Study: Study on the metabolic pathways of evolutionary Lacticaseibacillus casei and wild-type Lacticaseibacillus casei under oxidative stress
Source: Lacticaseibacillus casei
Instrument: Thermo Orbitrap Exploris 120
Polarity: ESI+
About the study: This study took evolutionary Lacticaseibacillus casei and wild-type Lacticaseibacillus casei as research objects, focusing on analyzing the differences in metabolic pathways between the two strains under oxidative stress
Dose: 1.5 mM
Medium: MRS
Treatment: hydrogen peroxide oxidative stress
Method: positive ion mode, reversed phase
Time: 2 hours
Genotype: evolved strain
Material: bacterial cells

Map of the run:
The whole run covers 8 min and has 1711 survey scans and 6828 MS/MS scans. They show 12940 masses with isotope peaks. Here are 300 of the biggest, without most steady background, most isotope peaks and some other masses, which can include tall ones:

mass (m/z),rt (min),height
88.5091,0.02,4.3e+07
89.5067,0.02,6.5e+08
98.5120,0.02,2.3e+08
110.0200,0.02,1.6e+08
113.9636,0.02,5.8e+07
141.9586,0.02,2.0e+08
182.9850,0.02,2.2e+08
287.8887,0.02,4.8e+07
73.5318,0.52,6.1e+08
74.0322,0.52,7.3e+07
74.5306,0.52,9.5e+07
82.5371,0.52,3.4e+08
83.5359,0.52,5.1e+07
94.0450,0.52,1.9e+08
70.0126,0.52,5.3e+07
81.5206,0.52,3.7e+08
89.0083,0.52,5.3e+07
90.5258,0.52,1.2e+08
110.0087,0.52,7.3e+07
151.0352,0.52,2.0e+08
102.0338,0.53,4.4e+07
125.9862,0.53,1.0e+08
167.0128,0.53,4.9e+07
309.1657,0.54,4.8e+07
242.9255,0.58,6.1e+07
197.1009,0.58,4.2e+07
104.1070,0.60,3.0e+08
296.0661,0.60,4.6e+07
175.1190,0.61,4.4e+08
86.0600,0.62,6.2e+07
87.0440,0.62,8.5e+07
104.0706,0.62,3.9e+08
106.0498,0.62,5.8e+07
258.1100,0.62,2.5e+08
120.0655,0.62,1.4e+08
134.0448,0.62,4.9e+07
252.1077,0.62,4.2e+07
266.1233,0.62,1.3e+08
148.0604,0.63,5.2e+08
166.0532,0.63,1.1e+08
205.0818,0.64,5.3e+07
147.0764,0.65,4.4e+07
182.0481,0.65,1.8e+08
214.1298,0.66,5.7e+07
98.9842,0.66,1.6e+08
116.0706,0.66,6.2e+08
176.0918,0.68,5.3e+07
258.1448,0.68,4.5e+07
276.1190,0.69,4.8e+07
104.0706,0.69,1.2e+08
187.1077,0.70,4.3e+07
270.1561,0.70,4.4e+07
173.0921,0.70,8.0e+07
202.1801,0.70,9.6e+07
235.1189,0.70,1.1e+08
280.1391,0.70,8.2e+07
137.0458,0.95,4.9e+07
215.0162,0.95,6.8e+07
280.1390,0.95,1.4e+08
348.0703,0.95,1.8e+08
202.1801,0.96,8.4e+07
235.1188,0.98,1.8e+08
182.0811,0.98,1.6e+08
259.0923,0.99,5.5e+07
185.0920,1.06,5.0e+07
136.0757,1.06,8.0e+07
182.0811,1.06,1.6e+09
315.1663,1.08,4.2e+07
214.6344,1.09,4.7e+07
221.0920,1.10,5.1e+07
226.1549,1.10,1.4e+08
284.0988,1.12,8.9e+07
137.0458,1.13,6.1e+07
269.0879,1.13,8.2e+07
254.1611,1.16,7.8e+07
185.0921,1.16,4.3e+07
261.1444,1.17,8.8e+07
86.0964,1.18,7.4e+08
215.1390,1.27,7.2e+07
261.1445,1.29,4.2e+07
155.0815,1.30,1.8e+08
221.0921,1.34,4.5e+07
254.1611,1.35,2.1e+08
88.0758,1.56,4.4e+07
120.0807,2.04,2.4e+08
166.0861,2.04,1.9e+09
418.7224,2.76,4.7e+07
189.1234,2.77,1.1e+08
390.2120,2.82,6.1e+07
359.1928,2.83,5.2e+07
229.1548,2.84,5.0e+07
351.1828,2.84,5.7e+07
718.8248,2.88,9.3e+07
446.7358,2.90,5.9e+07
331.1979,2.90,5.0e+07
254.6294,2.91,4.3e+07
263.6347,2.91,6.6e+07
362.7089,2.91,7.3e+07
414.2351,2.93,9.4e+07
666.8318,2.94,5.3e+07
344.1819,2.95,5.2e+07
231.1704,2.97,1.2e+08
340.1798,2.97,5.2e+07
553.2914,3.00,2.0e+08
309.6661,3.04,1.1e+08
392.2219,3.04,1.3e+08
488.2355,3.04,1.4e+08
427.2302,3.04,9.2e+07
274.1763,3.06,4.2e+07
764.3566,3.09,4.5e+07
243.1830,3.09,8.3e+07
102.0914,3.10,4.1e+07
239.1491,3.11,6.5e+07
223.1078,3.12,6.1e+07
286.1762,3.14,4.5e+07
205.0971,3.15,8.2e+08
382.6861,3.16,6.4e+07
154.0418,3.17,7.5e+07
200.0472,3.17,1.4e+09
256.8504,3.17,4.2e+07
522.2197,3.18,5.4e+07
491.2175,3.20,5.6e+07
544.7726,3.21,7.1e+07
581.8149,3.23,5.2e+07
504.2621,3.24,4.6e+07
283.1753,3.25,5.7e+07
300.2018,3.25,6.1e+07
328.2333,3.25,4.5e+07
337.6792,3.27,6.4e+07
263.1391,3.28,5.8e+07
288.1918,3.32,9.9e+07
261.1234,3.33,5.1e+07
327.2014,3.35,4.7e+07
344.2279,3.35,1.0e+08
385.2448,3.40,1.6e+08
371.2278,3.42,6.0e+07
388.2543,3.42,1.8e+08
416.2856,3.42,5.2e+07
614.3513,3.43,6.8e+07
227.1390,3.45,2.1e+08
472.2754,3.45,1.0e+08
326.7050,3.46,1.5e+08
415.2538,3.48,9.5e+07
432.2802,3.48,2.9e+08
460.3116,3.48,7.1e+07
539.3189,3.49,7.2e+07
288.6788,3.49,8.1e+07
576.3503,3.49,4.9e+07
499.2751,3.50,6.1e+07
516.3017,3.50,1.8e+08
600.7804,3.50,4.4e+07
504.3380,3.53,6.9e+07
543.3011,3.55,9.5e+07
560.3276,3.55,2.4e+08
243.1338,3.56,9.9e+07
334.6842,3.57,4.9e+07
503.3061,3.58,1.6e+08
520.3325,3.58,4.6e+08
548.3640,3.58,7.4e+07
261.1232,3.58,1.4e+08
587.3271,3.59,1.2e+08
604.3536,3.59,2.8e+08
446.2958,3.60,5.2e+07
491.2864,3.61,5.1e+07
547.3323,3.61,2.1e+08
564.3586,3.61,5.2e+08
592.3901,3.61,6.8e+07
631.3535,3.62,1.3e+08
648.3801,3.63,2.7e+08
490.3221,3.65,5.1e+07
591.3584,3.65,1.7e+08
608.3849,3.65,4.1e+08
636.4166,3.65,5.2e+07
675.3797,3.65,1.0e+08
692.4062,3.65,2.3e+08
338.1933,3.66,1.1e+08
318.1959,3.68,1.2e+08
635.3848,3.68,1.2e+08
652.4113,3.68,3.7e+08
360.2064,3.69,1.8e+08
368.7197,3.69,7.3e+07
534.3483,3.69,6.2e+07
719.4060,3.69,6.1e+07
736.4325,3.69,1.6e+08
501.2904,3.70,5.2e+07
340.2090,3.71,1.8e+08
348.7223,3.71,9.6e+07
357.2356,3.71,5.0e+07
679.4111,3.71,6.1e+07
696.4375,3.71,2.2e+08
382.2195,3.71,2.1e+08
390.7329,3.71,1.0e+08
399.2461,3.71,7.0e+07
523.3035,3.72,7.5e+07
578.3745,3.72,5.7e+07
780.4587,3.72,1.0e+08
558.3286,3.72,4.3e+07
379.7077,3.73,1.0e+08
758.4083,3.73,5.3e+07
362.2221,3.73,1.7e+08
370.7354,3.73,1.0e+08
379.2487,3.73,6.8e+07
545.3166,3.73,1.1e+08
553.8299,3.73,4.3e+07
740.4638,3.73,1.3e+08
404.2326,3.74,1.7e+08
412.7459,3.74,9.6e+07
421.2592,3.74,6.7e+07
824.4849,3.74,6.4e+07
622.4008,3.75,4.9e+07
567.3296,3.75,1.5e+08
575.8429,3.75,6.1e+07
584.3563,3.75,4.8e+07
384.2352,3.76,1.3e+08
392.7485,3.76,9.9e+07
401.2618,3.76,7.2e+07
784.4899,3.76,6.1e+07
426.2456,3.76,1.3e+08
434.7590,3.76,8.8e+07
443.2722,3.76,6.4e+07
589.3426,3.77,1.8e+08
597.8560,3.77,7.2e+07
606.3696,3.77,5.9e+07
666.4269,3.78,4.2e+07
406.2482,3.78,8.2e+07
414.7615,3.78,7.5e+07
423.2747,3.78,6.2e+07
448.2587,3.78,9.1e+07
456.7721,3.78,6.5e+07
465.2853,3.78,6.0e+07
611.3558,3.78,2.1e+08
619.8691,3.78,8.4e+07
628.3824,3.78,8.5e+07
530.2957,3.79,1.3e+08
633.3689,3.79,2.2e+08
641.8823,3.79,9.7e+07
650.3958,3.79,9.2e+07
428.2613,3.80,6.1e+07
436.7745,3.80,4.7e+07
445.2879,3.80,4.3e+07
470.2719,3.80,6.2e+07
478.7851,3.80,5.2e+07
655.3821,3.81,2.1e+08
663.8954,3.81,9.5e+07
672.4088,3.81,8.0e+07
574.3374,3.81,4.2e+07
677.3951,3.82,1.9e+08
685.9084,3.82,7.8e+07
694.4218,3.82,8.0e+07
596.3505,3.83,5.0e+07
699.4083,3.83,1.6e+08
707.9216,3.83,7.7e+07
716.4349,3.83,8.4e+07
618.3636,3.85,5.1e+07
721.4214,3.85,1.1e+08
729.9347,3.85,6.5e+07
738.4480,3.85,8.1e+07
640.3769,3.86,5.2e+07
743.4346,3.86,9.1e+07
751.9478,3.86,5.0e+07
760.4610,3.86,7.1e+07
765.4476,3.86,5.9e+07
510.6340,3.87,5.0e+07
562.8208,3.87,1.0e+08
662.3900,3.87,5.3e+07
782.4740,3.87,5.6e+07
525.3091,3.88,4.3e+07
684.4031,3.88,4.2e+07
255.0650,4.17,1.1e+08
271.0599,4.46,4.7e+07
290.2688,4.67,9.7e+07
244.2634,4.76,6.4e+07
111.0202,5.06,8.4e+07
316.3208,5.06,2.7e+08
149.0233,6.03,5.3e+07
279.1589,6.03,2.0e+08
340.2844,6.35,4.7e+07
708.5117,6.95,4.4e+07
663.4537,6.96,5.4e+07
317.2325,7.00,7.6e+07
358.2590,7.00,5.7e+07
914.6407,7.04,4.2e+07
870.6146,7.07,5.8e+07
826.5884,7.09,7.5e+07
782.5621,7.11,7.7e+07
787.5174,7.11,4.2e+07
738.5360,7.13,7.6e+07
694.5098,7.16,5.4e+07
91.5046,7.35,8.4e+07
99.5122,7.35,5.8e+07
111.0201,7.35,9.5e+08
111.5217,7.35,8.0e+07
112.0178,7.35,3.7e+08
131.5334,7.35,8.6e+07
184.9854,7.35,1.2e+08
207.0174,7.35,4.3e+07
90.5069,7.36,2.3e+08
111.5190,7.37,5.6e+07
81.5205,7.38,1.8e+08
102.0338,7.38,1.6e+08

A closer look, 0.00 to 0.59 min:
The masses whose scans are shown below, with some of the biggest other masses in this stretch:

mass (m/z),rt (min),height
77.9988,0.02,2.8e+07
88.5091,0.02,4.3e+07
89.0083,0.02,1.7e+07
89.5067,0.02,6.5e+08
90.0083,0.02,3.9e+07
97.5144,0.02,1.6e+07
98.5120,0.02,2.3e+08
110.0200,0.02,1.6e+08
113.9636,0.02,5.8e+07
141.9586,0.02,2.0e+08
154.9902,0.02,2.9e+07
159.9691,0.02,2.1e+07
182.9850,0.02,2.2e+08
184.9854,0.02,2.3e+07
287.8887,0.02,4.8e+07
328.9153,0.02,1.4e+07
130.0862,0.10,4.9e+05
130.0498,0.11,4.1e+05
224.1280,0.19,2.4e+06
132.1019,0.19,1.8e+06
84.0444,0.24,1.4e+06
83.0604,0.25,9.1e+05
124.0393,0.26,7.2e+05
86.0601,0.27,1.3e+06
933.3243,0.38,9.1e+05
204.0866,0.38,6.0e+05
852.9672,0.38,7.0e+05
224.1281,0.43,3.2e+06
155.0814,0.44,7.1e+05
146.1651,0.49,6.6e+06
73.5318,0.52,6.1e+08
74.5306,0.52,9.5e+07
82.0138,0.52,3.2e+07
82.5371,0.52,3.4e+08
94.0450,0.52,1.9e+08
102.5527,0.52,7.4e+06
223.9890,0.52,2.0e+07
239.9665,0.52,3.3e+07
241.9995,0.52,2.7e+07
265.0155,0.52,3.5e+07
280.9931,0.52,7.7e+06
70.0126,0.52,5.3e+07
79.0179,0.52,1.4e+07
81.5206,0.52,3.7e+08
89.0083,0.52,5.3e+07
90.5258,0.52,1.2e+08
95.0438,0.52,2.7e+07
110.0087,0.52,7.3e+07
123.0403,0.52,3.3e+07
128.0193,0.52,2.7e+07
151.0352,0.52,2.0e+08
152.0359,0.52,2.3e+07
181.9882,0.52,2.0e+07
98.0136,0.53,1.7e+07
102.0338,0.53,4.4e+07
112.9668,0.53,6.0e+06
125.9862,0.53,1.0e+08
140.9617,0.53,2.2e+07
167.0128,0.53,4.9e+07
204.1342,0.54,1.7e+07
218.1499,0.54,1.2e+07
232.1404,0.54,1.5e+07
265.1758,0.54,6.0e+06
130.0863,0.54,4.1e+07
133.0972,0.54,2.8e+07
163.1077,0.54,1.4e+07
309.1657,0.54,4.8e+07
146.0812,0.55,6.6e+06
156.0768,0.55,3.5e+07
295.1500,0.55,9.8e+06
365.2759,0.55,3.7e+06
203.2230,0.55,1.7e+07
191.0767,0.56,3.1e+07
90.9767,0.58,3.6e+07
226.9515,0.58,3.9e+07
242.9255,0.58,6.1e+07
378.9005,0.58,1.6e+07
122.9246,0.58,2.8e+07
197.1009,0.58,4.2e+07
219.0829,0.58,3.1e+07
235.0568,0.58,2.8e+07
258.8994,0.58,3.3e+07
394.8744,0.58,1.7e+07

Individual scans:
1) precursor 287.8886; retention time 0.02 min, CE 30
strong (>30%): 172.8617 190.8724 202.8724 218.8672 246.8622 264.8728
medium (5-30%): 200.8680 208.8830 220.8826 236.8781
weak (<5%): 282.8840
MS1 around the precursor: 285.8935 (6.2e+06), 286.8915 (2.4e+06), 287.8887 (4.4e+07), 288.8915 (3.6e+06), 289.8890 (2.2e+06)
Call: Likely inorganic or metal-containing ion. Estimated probability 0.80.

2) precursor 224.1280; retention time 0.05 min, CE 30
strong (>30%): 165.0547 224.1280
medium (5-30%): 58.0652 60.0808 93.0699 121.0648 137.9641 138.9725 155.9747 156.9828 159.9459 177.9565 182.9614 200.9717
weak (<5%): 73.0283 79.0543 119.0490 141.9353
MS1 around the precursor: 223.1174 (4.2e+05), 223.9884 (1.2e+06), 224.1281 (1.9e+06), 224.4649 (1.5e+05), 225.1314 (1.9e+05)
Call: Ion formula C12H18NO3+; adduct and structure open. Estimated probability 1.00.
Peak assignments: 58.0652 C3H8N+ | 60.0808 C3H10N+ | 79.0543 C6H7+ | 93.0699 C7H9+ | 121.0648 C8H9O+ | 165.0547 C9H9O3+ | 224.1280 C12H18NO3+ precursor

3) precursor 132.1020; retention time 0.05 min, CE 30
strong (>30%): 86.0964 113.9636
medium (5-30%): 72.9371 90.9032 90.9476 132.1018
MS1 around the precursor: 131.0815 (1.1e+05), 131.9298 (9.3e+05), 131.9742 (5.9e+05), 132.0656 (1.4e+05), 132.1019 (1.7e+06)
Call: Likely formula C6H13NO2 ([M+H]+, ion C6H14NO2+). Estimated probability 0.97. Likely class: Carboxylic acids and derivatives.
Peak assignments: 86.0964 C5H12N+ | 132.1018 C6H14NO2+ precursor
Structure candidates for C6H13NO2 [M+H]+, most likely first: 0.28 Leucine, CC(C)CC(N)C(=O)O | 0.12 Isoleucine, CCC(C)C(N)C(=O)O | 0.05 Norleucine, CCCCC(N)C(=O)O | 0.55 not listed

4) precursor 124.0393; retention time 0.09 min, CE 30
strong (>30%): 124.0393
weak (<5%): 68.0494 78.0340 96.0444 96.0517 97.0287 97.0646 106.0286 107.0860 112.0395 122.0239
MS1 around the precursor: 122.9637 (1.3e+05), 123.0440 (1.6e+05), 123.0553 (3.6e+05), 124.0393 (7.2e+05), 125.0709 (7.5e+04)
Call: Likely formula C6H5NO2 ([M+H]+, ion C6H6NO2+). Estimated probability 0.92.
Peak assignments: 68.0494 C4H6N+ | 78.0340 C5H4N+ | 96.0444 C5H6NO+ | 97.0287 C5H5O2+ | 106.0286 C6H4NO+ | 124.0393 C6H6NO2+ precursor

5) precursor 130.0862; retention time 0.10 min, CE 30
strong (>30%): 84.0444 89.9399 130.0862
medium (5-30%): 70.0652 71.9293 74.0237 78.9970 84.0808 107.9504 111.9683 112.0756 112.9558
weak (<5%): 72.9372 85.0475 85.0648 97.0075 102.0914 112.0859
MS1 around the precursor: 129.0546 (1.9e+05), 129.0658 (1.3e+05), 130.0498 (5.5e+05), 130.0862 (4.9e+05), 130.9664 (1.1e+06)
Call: Ion formula C6H12NO2+; adduct and structure open. Estimated probability 0.97.
Peak assignments: 70.0652 C4H8N+ | 74.0237 C2H4NO2+ | 84.0444 C4H6NO+ | 84.0808 C5H10N+ | 102.0914 C5H12NO+ | 112.0756 C6H10NO+ | 130.0862 C6H12NO2+ precursor

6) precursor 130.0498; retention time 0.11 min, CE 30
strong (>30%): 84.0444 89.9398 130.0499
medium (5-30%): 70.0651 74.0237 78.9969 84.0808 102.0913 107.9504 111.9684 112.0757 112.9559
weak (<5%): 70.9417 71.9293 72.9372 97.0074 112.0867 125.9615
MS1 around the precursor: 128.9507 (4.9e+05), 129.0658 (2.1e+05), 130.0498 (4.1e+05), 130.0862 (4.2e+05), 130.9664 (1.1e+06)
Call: Ion formula C5H8NO3+; adduct and structure open. Estimated probability 1.00.
Peak assignments: 74.0237 C2H4NO2+ | 84.0444 C4H6NO+ | 130.0499 C5H8NO3+ precursor

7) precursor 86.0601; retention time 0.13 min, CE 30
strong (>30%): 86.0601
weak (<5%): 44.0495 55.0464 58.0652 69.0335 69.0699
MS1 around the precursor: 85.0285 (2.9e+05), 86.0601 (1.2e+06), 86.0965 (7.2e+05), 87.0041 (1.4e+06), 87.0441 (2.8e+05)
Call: Likely formula C4H7NO ([M+H]+, ion C4H8NO+). Estimated probability 0.98.
Peak assignments: 44.0495 C2H6N+ | 58.0652 C3H8N+ | 69.0335 C4H5O+ | 86.0601 C4H8NO+ precursor

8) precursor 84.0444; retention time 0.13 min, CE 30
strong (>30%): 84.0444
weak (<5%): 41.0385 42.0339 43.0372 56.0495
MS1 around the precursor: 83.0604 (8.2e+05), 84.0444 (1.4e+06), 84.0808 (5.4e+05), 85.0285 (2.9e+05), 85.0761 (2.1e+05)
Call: Ion formula C4H6NO+; adduct and structure open. Estimated probability 1.00.
Peak assignments: 41.0385 C3H5+ | 42.0339 C2H4N+ | 56.0495 C3H6N+ | 84.0444 C4H6NO+ precursor

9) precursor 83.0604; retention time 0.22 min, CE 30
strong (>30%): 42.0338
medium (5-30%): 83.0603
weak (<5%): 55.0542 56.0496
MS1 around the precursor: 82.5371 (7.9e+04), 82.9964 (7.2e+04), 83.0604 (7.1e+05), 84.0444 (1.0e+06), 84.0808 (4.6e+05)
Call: Ion formula C4H7N2+; adduct and structure open. Estimated probability 0.99.
Peak assignments: 42.0338 C2H4N+ | 83.0603 C4H7N2+ precursor

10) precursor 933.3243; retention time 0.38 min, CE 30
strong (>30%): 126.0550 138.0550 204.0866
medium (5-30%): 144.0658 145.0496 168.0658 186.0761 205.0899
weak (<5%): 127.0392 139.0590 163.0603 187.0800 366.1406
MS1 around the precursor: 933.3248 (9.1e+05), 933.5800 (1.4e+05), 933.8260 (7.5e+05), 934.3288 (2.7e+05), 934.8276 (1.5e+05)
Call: Small ions: 168.0658 C8H10NO3+, 145.0496 C6H9O4+, 144.0658 C6H10NO3+, 138.0550 C7H8NO2+, 126.0550 C6H8NO2+. Formula: undetermined. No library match. The spectrum may be mixed.

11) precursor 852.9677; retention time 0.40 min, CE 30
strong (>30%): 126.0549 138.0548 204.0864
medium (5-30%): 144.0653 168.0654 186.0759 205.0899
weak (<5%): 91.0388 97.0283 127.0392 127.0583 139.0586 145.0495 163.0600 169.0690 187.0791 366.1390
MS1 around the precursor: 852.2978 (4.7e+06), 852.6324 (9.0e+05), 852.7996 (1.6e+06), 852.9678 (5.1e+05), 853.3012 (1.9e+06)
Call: Small ions: 168.0654 C8H10NO3+, 144.0653 C6H10NO3+, 138.0548 C7H8NO2+, 126.0549 C6H8NO2+. Formula: undetermined. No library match. The spectrum may be mixed.

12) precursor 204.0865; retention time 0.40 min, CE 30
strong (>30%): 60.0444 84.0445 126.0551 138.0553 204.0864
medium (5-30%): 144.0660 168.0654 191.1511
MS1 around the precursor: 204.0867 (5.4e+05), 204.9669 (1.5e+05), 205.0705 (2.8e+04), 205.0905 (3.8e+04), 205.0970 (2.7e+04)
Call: Ion formula C8H14NO5+; adduct and structure open. Estimated probability 1.00. Likely class: Organooxygen compounds.
Peak assignments: 60.0444 C2H6NO+ | 84.0445 C4H6NO+ | 126.0551 C6H8NO2+ | 138.0553 C7H8NO2+ | 144.0660 C6H10NO3+ | 168.0654 C8H10NO3+ | 204.0864 C8H14NO5+ precursor

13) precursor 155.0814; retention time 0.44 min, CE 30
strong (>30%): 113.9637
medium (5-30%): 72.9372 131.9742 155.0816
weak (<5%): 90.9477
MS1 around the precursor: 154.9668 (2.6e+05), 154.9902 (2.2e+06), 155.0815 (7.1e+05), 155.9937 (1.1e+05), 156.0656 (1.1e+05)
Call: Tentative composition C7H11N2O2+. This spectrum alone may not be enough to confirm it. Some main peaks are unassigned, so the spectrum may be mixed. The spectrum may be mixed.

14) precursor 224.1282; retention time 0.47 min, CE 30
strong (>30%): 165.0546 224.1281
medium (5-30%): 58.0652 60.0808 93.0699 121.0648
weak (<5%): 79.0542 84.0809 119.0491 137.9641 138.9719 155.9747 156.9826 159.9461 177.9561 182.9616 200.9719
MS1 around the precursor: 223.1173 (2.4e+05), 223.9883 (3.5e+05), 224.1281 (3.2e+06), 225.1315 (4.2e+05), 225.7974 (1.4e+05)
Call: Ion formula C12H18NO3+; adduct and structure open. Estimated probability 1.00.
Peak assignments: 58.0652 C3H8N+ | 60.0808 C3H10N+ | 79.0542 C6H7+ | 84.0809 C5H10N+ | 93.0699 C7H9+ | 121.0648 C8H9O+ | 165.0546 C9H9O3+ | 224.1281 C12H18NO3+ precursor

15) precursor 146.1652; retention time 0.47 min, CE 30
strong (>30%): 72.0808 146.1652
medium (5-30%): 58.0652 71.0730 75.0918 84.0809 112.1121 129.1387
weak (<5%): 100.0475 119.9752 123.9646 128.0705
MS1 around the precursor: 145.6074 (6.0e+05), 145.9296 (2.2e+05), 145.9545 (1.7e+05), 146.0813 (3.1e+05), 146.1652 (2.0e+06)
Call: [M+H]+ of spermidine (C7H19N3); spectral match. NCCCCNCCCN.
Peak assignments: 58.0652 C3H8N+ | 72.0808 C4H10N+ | 75.0918 C3H11N2+ | 129.1387 C7H17N2+ | 146.1652 C7H20N3+ precursor

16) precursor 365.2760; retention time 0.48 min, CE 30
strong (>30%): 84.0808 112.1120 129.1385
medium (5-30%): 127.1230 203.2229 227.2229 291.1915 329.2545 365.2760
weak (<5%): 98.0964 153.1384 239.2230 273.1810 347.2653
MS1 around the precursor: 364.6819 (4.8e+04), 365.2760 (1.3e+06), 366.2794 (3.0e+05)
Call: Likely formula C16H36N4O5 ([M+H]+, ion C16H37N4O5+). Estimated probability 0.99. Likely class: Organooxygen compounds.
Peak assignments: 84.0808 C5H10N+ | 98.0964 C6H12N+ | 112.1120 C7H14N+ | 127.1230 C7H15N2+ | 129.1385 C7H17N2+ | 203.2229 C10H27N4+ | 227.2229 C12H27N4+ | 291.1915 C13H27N2O5+ | 329.2545 C16H33N4O3+ | 365.2760 C16H37N4O5+ precursor

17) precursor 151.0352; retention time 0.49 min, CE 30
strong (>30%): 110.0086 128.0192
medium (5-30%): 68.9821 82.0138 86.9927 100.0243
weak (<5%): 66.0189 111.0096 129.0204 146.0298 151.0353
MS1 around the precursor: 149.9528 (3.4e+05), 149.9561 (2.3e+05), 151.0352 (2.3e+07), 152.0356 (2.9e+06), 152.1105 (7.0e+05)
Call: Likely magnesium adduct ion: MgC5H7N2O2+. Estimated probability 0.56.

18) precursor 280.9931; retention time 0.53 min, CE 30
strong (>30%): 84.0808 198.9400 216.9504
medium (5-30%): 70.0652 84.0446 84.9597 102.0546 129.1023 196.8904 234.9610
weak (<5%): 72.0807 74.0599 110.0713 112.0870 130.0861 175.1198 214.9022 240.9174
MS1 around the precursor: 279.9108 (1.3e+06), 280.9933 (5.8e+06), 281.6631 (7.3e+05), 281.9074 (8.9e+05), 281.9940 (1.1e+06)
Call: Small ions: 70.0652 C4H8N+. Formula: undetermined. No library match.

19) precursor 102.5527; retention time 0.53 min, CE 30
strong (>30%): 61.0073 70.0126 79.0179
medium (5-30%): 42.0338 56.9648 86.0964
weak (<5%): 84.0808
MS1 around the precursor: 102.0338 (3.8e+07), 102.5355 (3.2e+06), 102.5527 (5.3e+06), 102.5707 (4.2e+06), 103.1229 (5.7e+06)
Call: Formula: undetermined. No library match. The spectrum may be mixed.

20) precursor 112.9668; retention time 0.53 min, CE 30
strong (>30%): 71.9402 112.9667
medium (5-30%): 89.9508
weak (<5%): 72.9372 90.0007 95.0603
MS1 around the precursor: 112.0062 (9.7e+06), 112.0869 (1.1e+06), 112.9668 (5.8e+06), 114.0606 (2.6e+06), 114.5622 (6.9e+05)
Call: Likely inorganic or metal-containing ion. Estimated probability 0.80.

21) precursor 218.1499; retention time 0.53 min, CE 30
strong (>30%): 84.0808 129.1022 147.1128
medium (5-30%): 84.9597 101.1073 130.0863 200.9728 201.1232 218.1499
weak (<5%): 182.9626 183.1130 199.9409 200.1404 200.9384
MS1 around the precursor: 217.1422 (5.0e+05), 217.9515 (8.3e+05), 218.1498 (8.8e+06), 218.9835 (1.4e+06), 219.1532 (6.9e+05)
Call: Ion formula C9H20N3O3+; adduct and structure open. Estimated probability 1.00. Likely class: Carboxylic acids and derivatives.
Peak assignments: 84.0808 C5H10N+ | 101.1073 C5H13N2+ | 129.1022 C6H13N2O+ | 130.0863 C6H12NO2+ | 147.1128 C6H15N2O2+ | 201.1232 C9H17N2O3+ | 218.1499 C9H20N3O3+ precursor

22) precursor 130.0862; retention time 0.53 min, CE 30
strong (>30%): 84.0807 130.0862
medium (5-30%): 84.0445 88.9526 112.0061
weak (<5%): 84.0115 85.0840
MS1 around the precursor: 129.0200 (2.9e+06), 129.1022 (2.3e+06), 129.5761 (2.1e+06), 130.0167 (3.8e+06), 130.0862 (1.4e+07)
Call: Ion formula C6H12NO2+; adduct and structure open. Estimated probability 1.00. Likely class: Carboxylic acids and derivatives. Possibly formed in the source.
Peak assignments: 84.0445 C4H6NO+ | 84.0807 C5H10N+ | 130.0862 C6H12NO2+ precursor

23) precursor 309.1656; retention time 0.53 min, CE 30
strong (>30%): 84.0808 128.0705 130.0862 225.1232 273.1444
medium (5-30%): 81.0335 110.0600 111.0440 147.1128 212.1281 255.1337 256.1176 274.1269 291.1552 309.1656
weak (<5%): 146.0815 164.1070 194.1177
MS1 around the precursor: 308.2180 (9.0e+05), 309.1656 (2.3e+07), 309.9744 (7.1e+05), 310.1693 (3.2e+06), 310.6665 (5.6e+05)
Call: Putatively fructosyl-lysine (C12H24N2O7, [M+H]+): NC(CCCCNCC(=O)C(O)C(O)C(O)CO)C(=O)O. Compound class: Organic acids and derivatives > Carboxylic acids and derivatives.
Peak assignments: 81.0335 C5H5O+ | 84.0808 C5H10N+ | 110.0600 C6H8NO+ | 111.0440 C6H7O2+ | 128.0705 C6H10NO2+ | 130.0862 C6H12NO2+ | 146.0815 C6H12NO3+ | 147.1128 C6H15N2O2+ | 164.1070 C10H14NO+ | 194.1177 C11H16NO2+ | 212.1281 C11H18NO3+ | 225.1232 C11H17N2O3+ | 255.1337 C12H19N2O4+ | 256.1176 C12H18NO5+ | 273.1444 C12H21N2O5+ | 291.1552 C12H23N2O6+ | 309.1656 C12H25N2O7+ precursor

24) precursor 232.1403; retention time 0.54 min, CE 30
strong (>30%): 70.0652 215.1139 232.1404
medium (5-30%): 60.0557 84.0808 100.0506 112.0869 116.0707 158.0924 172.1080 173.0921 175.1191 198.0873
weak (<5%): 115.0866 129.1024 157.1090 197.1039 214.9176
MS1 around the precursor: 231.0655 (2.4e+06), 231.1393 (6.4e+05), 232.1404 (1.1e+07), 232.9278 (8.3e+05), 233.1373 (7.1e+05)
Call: [M+H]+ of C8H17N5O3; a weak lead is Gly-Arg, N=C(N)NCCCC(NC(=O)CN)C(=O)O or something close to it. Estimated probability 0.63. Likely class: Carboxylic acids and derivatives.
Peak assignments: 70.0652 C4H8N+ | 84.0808 C5H10N+ | 100.0506 C3H6N3O+ | 112.0869 C5H10N3+ | 115.0866 C5H11N2O+ | 116.0707 C5H10NO2+ | 129.1024 C6H13N2O+ | 157.1090 C6H13N4O+ | 158.0924 C6H12N3O2+ | 172.1080 C7H14N3O2+ | 173.0921 C7H13N2O3+ | 175.1191 C6H15N4O2+ | 197.1039 C8H13N4O2+ | 215.1139 C8H15N4O3+ | 232.1404 C8H18N5O3+ precursor

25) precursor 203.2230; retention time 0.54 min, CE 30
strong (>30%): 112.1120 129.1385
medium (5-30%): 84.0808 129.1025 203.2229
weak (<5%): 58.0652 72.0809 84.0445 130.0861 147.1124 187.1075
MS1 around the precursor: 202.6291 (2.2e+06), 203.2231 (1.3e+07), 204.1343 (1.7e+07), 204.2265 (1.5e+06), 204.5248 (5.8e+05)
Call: Spermine, C10H26N4, [M+H]+, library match (level 2). SMILES NCCCNCCCCNCCCN.
Peak assignments: 58.0652 C3H8N+ | 72.0809 C4H10N+ | 84.0808 C5H10N+ | 129.1385 C7H17N2+ | 203.2229 C10H27N4+ precursor

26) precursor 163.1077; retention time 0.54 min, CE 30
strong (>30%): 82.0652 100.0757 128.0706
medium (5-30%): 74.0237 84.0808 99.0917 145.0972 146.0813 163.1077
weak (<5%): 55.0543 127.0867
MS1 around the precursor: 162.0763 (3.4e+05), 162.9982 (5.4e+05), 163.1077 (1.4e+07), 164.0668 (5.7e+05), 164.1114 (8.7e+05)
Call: 5-hydroxylysine, C6H14N2O3, [M+H]+, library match (level 2). SMILES NCC(O)CCC(N)C(=O)O.
Peak assignments: 55.0543 C4H7+ | 74.0237 C2H4NO2+ | 82.0652 C5H8N+ | 84.0808 C5H10N+ | 99.0917 C5H11N2+ | 100.0757 C5H10NO+ | 127.0867 C6H11N2O+ | 128.0706 C6H10NO2+ | 145.0972 C6H13N2O2+ | 146.0813 C6H12NO3+ | 163.1077 C6H15N2O3+ precursor

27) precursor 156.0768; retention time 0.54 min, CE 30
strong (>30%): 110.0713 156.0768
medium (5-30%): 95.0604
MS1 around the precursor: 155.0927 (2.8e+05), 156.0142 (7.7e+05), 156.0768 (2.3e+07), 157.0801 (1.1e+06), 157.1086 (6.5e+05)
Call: Ion formula C6H10N3O2+; adduct and structure open. Estimated probability 1.00. Likely class: Carboxylic acids and derivatives. Possibly formed in the source.
Peak assignments: 95.0604 C5H7N2+ | 110.0713 C5H8N3+ | 156.0768 C6H10N3O2+ precursor

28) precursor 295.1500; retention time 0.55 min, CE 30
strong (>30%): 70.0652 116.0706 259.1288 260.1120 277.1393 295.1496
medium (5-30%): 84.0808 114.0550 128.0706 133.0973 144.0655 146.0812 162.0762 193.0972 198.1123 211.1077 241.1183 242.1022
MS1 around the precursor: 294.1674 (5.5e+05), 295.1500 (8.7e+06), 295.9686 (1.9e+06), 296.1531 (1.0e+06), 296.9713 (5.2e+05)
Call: Likely formula C11H22N2O7 ([M+H]+, ion C11H23N2O7+). Estimated probability 1.00. Likely class: Carboxylic acids and derivatives.
Peak assignments: 70.0652 C4H8N+ | 84.0808 C5H10N+ | 114.0550 C5H8NO2+ | 116.0706 C5H10NO2+ | 128.0706 C6H10NO2+ | 133.0973 C5H13N2O2+ | 144.0655 C6H10NO3+ | 146.0812 C6H12NO3+ | 162.0762 C6H12NO4+ | 193.0972 C10H13N2O2+ | 198.1123 C10H16NO3+ | 211.1077 C10H15N2O3+ | 241.1183 C11H17N2O4+ | 242.1022 C11H16NO5+ | 259.1288 C11H19N2O5+ | 260.1120 C11H18NO6+ | 277.1393 C11H21N2O6+ | 295.1496 C11H23N2O7+ precursor
Structure candidates for C11H22N2O7 [M+H]+, most likely first: 0.15 NCCCC(NCC(=O)C(O)C(O)C(O)CO)C(=O)O | 0.12 NC(CCCNCC(=O)C(O)C(O)C(O)CO)C(=O)O (in silico) | 0.04 NC(CCCNCC1(O)OCC(O)C(O)C1O)C(=O)O | 0.69 not listed

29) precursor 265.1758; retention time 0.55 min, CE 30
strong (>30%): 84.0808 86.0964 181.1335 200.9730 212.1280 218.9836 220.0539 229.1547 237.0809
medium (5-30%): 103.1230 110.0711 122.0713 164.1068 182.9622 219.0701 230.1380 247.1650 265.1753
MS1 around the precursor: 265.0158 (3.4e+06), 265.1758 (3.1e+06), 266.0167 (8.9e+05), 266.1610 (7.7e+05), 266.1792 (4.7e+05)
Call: Likely formula C11H24N2O5 ([M+H]+, ion C11H25N2O5+). Estimated probability 0.95. Likely class: Organooxygen compounds.
Peak assignments: 84.0808 C5H10N+ | 86.0964 C5H12N+ | 103.1230 C5H15N2+ | 164.1068 C10H14NO+ | 181.1335 C10H17N2O+ | 212.1280 C11H18NO3+ | 229.1547 C11H21N2O3+ | 230.1380 C11H20NO4+ | 247.1650 C11H23N2O4+ | 265.1753 C11H25N2O5+ precursor
Structure candidates for C11H24N2O5 [M+H]+, most likely first: 0.11 NCCCCCNCC(=O)C(O)C(O)C(O)CO (in silico) | 0.03 NCCCCCNC(C=O)C(O)C(O)C(O)CO (in silico) | 0.86 not listed

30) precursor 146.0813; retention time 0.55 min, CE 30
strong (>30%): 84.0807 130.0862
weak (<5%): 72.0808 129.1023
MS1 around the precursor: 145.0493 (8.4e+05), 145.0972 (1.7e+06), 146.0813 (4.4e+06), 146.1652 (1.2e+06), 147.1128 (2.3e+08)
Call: Comes out with scan 26, and the two masses fit one molecule, C6H14N2O3, as [M+H]+ there and [M+H-NH3]+ here. The ion is then C6H12NO3+.
Peak assignments: 84.0807 C5H10N+

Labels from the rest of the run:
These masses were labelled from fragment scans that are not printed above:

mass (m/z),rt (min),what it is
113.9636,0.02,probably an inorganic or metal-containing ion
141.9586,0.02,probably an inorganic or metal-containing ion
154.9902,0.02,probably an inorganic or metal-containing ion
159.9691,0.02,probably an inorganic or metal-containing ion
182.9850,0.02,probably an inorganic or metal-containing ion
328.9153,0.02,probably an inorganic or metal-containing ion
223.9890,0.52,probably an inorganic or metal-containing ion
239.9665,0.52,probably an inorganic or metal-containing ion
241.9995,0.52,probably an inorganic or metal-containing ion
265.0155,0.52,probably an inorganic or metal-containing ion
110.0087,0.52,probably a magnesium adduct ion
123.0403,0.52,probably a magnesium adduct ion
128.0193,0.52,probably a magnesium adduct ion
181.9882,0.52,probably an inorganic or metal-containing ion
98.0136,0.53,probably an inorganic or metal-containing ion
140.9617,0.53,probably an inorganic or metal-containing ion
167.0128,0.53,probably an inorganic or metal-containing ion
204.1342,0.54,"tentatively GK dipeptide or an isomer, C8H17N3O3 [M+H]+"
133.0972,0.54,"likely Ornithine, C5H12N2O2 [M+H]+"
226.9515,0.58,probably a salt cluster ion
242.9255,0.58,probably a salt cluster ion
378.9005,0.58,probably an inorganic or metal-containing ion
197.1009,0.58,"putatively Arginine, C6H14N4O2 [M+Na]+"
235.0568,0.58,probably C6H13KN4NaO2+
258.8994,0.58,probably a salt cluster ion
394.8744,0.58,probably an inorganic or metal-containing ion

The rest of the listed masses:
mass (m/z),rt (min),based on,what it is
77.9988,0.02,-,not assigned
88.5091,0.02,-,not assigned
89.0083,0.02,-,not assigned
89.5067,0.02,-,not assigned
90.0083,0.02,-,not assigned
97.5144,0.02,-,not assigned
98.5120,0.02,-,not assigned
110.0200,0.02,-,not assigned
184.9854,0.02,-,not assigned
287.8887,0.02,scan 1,probably an inorganic or metal-containing ion
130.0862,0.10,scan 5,C6H12NO2+
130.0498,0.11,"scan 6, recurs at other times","C5H8NO3+ (perhaps background, or a peak's tail)"
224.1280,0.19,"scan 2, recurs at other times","C12H18NO3+ (perhaps background, or a peak's tail)"
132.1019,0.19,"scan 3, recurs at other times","probably C6H13NO2 [M+H]+ (perhaps background, or a peak's tail)"
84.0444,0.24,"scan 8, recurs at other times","C4H6NO+ (perhaps background, or a peak's tail)"
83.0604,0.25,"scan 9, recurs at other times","C4H7N2+ (perhaps background, or a peak's tail)"
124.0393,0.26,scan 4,probably C6H5NO2 [M+H]+
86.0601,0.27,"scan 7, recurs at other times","probably C4H7NO [M+H]+ (perhaps background, or a peak's tail)"
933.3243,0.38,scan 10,not assigned
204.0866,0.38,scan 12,C8H14NO5+
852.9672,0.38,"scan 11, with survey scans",probably an isotope peak of 852.6320
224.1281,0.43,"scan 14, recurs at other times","C12H18NO3+ (perhaps background, or a peak's tail)"
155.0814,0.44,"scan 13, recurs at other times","tentatively C7H11N2O2+ (the spectrum may be mixed) (perhaps background, or a peak's tail)"
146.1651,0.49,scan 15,"putatively spermidine, C7H19N3 [M+H]+"
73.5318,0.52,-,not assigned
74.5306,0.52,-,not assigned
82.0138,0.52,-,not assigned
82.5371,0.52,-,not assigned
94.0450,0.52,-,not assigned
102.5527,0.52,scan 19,not assigned
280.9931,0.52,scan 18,not assigned
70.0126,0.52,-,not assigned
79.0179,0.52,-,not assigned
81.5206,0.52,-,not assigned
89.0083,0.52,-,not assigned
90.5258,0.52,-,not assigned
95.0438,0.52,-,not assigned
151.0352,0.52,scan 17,probably a magnesium adduct ion
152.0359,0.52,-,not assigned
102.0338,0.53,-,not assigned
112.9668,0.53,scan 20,probably an inorganic or metal-containing ion
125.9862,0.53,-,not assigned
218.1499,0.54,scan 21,C9H20N3O3+
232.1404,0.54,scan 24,"tentatively Gly-Arg or an isomer, C8H17N5O3 [M+H]+"
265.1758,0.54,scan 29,probably C11H24N2O5 [M+H]+
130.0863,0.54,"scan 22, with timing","C6H12NO2+, probably an in-source fragment of the molecule that gives 309.1657 (putatively fructosyl-lysine)"
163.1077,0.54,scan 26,"putatively 5-hydroxylysine, C6H14N2O3 [M+H]+"
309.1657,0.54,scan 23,"putatively fructosyl-lysine, C12H24N2O7 [M+H]+"
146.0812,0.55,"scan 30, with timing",probably [M+H-NH3]+ of the molecule that gives 163.1077 (putatively 5-hydroxylysine)
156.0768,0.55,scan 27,C6H10N3O2+
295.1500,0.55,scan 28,probably C11H22N2O7 [M+H]+
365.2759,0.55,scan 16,probably C16H36N4O5 [M+H]+
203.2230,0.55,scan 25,"putatively Spermine, C10H26N4 [M+H]+"
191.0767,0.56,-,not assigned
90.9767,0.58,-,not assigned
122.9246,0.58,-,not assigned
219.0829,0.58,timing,probably [M+2Na-H]+ of the molecule that gives 197.1009 (putatively Arginine)

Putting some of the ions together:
- At 0.54 min, 2 masses probably come from one molecule, putatively fructosyl-lysine (C12H24N2O7): 309.1657 [M+H]+ and 130.0863 fragment.
- At 0.54 min, 2 masses probably come from one molecule, putatively 5-hydroxylysine (C6H14N2O3): 163.1077 [M+H]+ and 146.0812 [M+H-NH3]+.
- At 0.58 min, 2 masses probably come from one molecule, putatively Arginine (C6H14N4O2): 197.1009 [M+Na]+ and 219.0829 [M+2Na-H]+.